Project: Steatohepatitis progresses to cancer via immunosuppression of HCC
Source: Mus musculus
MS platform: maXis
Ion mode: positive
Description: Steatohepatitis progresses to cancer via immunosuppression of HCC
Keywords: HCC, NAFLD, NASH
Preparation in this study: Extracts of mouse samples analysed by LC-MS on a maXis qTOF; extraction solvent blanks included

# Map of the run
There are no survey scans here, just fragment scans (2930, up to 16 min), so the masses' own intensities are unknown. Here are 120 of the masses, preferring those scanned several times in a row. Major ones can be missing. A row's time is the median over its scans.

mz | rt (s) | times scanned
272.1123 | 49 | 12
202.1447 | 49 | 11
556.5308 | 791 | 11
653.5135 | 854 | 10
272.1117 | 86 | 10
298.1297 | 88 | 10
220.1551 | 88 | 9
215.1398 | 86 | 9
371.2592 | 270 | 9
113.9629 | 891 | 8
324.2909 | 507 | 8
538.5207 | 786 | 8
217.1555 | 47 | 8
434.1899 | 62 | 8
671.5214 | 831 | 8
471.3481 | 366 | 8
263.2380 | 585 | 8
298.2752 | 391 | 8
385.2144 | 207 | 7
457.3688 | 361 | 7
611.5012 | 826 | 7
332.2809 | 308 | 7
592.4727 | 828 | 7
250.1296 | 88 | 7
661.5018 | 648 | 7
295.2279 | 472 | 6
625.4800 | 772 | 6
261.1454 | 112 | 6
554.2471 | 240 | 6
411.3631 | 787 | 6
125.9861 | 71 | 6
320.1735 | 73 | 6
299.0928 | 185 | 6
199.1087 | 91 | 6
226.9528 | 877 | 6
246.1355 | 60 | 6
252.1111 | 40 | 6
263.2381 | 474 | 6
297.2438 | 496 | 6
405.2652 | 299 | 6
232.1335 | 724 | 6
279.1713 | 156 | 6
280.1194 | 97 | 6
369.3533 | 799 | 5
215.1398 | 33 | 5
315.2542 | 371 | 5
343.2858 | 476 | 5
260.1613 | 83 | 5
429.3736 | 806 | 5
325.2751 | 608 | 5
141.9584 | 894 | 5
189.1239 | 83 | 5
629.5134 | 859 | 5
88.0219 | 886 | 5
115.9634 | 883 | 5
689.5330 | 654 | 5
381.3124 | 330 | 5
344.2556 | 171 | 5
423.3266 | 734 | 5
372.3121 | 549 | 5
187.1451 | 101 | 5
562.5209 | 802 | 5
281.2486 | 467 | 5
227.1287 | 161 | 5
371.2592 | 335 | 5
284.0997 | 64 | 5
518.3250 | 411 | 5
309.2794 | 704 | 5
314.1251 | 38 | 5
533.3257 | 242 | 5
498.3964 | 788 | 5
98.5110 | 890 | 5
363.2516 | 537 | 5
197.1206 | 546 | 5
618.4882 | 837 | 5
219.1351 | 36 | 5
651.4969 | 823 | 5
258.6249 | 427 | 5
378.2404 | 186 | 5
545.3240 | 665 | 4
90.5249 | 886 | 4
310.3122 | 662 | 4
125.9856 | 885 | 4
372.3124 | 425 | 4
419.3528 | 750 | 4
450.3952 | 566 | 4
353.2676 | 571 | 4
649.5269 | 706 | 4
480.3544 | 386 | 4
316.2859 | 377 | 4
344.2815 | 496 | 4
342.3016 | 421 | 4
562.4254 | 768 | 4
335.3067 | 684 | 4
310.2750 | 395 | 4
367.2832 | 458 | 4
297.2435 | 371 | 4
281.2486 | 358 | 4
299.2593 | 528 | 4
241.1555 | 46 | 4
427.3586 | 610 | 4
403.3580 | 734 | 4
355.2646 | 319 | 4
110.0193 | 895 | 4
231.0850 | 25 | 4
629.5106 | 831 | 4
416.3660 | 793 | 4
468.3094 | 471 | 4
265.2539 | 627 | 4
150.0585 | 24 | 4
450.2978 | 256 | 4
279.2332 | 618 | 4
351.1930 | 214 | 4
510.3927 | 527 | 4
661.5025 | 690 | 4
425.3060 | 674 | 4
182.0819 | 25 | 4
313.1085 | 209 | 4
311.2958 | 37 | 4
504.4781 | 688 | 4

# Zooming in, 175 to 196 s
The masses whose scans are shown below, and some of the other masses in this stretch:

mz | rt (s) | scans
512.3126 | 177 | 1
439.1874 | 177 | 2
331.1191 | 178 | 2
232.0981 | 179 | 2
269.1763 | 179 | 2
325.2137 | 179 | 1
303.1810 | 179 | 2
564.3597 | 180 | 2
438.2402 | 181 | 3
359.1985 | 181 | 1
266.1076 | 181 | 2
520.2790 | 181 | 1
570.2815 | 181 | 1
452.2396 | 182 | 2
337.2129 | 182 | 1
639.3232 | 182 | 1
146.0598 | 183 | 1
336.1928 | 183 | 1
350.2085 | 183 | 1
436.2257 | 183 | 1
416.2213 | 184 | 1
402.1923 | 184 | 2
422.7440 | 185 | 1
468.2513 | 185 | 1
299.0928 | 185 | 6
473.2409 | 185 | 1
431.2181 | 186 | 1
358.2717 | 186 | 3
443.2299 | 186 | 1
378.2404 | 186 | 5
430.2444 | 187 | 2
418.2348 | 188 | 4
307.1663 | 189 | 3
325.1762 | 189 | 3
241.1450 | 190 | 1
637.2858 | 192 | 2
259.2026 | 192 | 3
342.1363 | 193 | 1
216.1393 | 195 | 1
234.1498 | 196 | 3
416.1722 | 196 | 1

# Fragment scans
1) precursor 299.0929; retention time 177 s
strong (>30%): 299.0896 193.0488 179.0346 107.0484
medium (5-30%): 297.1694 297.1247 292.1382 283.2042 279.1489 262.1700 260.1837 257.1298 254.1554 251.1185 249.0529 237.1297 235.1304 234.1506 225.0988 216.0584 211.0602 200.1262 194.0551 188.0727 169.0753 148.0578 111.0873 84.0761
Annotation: Ion formula probably C17H15O5+.

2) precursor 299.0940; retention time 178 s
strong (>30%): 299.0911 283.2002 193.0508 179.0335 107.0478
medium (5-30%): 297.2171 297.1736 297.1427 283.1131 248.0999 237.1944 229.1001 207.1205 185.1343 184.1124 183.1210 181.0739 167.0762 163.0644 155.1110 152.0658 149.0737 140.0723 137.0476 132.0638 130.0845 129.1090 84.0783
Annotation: Ion formula probably C17H15O5+. This scan alone may not settle the call.

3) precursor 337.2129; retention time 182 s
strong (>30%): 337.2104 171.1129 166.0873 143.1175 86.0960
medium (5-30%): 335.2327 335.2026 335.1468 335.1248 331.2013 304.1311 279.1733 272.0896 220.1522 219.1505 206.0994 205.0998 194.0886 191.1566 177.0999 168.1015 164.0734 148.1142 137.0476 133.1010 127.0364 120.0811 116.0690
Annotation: Small ions: 133.1010 C10H13+, 120.0811 C8H10N+, 86.0960 C5H12N+. Commonly read as 120.0811 (phenylalanine immonium), 86.0960 (leucine or isoleucine immonium), though other structures fit.

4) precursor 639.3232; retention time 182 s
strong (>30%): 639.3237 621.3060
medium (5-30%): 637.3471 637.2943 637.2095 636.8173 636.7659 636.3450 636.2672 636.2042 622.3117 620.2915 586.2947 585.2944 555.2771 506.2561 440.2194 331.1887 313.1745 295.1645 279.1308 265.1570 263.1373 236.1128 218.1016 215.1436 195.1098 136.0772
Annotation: No annotation.

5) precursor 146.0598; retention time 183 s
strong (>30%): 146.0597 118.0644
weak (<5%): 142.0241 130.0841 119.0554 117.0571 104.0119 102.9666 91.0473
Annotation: Composition C9H8NO+; not identified further. This scan alone may not settle the call.
Peaks:
  118.0644 = C8H8N+ (loss of CO)
  146.0597 = C9H8NO+ precursor

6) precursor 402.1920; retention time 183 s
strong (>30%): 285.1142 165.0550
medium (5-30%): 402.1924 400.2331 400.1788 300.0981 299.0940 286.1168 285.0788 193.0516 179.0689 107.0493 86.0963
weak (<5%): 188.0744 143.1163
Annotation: Ion formula probably C22H28NO6+.
Peaks:
  86.0963 = C5H12N+
  107.0493 = C7H7O+
  165.0550 = C9H9O3+
  285.1142 = C20H15NO+•
  402.1924 = C22H28NO6+ precursor

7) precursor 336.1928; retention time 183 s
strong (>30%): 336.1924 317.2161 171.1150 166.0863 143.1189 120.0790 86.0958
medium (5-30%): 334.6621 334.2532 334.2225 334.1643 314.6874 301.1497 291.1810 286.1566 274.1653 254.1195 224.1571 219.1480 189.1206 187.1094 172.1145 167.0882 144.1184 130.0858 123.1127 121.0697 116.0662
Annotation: Ion formula probably C17H26N3O4+.

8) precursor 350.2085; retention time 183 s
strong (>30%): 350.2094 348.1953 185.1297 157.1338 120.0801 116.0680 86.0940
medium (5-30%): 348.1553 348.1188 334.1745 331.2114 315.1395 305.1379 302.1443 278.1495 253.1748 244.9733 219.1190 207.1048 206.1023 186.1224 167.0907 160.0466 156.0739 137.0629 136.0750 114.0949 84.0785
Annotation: Likely formula C18H27N3O4 ([M+H]+, ion C18H28N3O4+).

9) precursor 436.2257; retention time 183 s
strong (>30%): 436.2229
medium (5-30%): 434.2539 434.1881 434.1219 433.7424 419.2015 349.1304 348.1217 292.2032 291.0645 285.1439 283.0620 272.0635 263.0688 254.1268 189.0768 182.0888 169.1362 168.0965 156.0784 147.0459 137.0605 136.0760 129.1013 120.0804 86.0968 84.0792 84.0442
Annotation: Ion formula probably C25H30N3O4+. This scan alone may not settle the call.

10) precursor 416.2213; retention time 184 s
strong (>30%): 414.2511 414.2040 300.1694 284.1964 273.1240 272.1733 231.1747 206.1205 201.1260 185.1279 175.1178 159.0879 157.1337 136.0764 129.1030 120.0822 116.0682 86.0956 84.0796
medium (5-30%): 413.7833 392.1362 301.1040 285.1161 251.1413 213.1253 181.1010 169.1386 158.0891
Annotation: Small ions: 157.1337 C8H17N2O+, 136.0764 C8H10NO+, 129.1030 C6H13N2O+, 86.0956 C5H12N+. Commonly read as 136.0764 (tyrosine immonium), 86.0956 (leucine or isoleucine immonium), though other structures fit.

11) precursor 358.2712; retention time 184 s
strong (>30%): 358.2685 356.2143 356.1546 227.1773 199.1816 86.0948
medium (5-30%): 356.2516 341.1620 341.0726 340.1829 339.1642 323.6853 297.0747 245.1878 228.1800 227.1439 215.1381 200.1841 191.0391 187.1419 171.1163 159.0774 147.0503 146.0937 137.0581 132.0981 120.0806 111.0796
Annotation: Composition C18H36N3O4+; not identified further. This scan alone may not settle the call.

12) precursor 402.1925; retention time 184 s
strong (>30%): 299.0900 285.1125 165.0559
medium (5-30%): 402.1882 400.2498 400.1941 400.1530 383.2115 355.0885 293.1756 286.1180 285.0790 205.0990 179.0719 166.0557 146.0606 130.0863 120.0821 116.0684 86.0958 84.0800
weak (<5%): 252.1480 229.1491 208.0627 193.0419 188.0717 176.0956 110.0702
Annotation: Ion formula probably C22H28NO6+.
Peaks:
  84.0800 = C5H10N+
  86.0958 = C5H12N+
  130.0863 = C6H12NO2+
  146.0606 = C9H8NO+
  285.1125 = C17H17O4+ (loss of C5H11NO2)
  293.1756 = C17H25O4+ (loss of C5H3NO2)
  299.0900 = C17H15O5+ (loss of C5H13NO)
  402.1882 = C22H28NO6+ precursor

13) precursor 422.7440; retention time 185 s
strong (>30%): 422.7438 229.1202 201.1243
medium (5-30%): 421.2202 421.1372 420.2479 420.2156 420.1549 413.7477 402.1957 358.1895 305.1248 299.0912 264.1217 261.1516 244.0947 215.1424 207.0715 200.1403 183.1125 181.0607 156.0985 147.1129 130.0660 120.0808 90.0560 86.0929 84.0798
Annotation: Small ions: 147.1129 C6H15N2O2+, 120.0808 C8H10N+, 84.0798 C5H10N+. Commonly read as 84.0798 (lysine or pipecolate immonium), though other structures fit.

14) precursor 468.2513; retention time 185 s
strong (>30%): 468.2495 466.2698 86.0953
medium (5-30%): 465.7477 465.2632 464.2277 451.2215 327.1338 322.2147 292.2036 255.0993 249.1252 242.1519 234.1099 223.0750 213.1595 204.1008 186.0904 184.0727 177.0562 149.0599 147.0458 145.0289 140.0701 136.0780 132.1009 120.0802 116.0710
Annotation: Losses from the precursor: NH3 to 451.2215. Small ions: 120.0802 C8H10N+, 116.0710 C5H10NO2+. Commonly read as 120.0802 (phenylalanine immonium), though other structures fit.

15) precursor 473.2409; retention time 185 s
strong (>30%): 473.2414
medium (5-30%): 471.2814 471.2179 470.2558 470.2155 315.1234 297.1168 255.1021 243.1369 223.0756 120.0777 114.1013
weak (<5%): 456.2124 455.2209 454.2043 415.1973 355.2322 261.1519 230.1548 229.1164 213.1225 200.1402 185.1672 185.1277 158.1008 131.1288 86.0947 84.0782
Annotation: Losses from the precursor: NH3 to 456.2124. Small ions: 131.1288 C5H15N4+.

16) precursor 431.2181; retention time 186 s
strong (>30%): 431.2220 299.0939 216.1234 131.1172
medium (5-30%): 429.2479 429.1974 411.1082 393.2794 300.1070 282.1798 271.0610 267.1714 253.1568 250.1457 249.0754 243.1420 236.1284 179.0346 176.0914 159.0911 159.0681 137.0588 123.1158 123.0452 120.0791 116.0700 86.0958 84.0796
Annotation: Small ions: 159.0911 C10H11N2+, 123.1158 C9H15+, 116.0700 C5H10NO2+, 86.0958 C5H12N+. Commonly read as 159.0911 (tryptophan immonium), 86.0958 (leucine or isoleucine immonium), though other structures fit. Ranked ion formulas (unconfirmed): C23H31N2O6+ 0.09.

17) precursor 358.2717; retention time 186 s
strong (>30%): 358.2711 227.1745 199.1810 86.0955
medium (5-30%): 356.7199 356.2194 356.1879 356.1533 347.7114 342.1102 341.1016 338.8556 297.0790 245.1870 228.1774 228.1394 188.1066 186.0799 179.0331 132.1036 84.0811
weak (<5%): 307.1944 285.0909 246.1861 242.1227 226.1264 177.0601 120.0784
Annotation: Composition C18H36N3O4+; not identified further. This scan alone may not settle the call.
Chance of each structure for C18H35N3O4 [M+H]+:
  0.15 Leu-leu-leu, CC(C)CC(N)C(=O)NC(CC(C)C)C(=O)NC(CC(C)C)C(=O)O
  0.09 Ile-Ile-Ile, CCC(C)C(N)C(=O)NC(C(=O)NC(C(=O)O)C(C)CC)C(C)CC
  0.05 Leu-Ile-Ile, CCC(C)C(NC(=O)C(NC(=O)C(N)CC(C)C)C(C)CC)C(=O)O
  0.05 Leu-Leu-Ile, CCC(C)C(NC(=O)C(CC(C)C)NC(=O)C(N)CC(C)C)C(=O)O
  0.04 Leu-Ile-Leu, CCC(C)C(NC(=O)C(N)CC(C)C)C(=O)NC(CC(C)C)C(=O)O
  0.62 something else
Peaks:
  84.0811 = C5H10N+
  86.0955 = C5H12N+
  179.0331 = C9H7O4+
  188.1066 = C12H14NO+
  199.1810 = C11H23N2O+ (loss of C7H13NO3)
  227.1745 = C12H23N2O2+ (loss of C6H13NO2)
  245.1870 = C12H25N2O3+ (loss of C6H11NO)
  246.1861 = C16H24NO+
  358.2711 = C18H36N3O4+ precursor

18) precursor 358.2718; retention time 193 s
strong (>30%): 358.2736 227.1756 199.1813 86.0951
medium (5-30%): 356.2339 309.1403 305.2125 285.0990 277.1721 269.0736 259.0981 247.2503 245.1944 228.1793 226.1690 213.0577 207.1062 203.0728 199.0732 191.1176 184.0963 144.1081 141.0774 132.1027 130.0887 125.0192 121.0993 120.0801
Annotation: Small ions: 132.1027 C6H14NO2+, 120.0801 C8H10N+.

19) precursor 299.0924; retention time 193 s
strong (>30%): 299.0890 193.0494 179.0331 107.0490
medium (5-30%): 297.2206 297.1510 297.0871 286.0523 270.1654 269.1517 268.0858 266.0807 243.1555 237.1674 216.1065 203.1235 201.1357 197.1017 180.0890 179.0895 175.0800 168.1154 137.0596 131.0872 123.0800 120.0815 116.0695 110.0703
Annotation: Small ions: 120.0815 C8H10N+, 110.0703 C5H8N3+. Commonly read as 120.0815 (phenylalanine immonium), 110.0703 (histidine immonium), though other structures fit.

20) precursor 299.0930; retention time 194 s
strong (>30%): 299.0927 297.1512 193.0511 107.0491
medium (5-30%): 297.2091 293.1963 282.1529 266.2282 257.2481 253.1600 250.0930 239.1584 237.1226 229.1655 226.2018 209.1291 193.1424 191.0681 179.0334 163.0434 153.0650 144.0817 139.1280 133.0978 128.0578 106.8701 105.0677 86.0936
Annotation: Composition C17H15O5+; not identified further. This scan alone may not settle the call.

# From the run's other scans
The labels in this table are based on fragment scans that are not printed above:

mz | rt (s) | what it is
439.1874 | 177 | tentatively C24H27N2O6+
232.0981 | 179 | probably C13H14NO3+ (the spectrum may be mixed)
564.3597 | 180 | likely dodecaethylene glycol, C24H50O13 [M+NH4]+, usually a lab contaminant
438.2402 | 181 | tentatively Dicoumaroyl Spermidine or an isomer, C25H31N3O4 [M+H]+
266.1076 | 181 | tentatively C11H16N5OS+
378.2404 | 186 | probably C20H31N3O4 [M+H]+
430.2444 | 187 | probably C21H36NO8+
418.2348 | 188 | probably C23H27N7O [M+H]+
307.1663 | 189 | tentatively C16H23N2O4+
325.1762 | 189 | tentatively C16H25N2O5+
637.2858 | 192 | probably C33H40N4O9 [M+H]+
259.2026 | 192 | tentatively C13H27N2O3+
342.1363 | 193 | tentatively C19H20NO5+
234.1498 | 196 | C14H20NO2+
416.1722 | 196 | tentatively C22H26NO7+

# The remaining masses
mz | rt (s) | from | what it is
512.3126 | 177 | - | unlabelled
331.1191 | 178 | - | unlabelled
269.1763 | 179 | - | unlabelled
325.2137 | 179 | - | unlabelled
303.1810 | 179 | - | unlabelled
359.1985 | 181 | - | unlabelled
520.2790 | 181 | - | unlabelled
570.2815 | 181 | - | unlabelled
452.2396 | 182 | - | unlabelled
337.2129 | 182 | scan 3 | unlabelled
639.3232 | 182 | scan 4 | unlabelled
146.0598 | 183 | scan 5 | probably C9H8NO+
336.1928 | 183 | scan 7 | tentatively C17H26N3O4+
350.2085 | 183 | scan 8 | probably C18H27N3O4 [M+H]+
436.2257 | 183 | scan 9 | tentatively C25H30N3O4+
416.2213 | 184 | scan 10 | unlabelled
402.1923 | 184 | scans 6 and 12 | tentatively C22H28NO6+
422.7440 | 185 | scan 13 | unlabelled
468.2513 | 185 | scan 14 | unlabelled
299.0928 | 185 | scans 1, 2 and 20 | tentatively C17H15O5+
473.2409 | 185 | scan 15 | unlabelled
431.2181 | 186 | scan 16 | unlabelled
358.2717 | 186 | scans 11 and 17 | probably C18H36N3O4+
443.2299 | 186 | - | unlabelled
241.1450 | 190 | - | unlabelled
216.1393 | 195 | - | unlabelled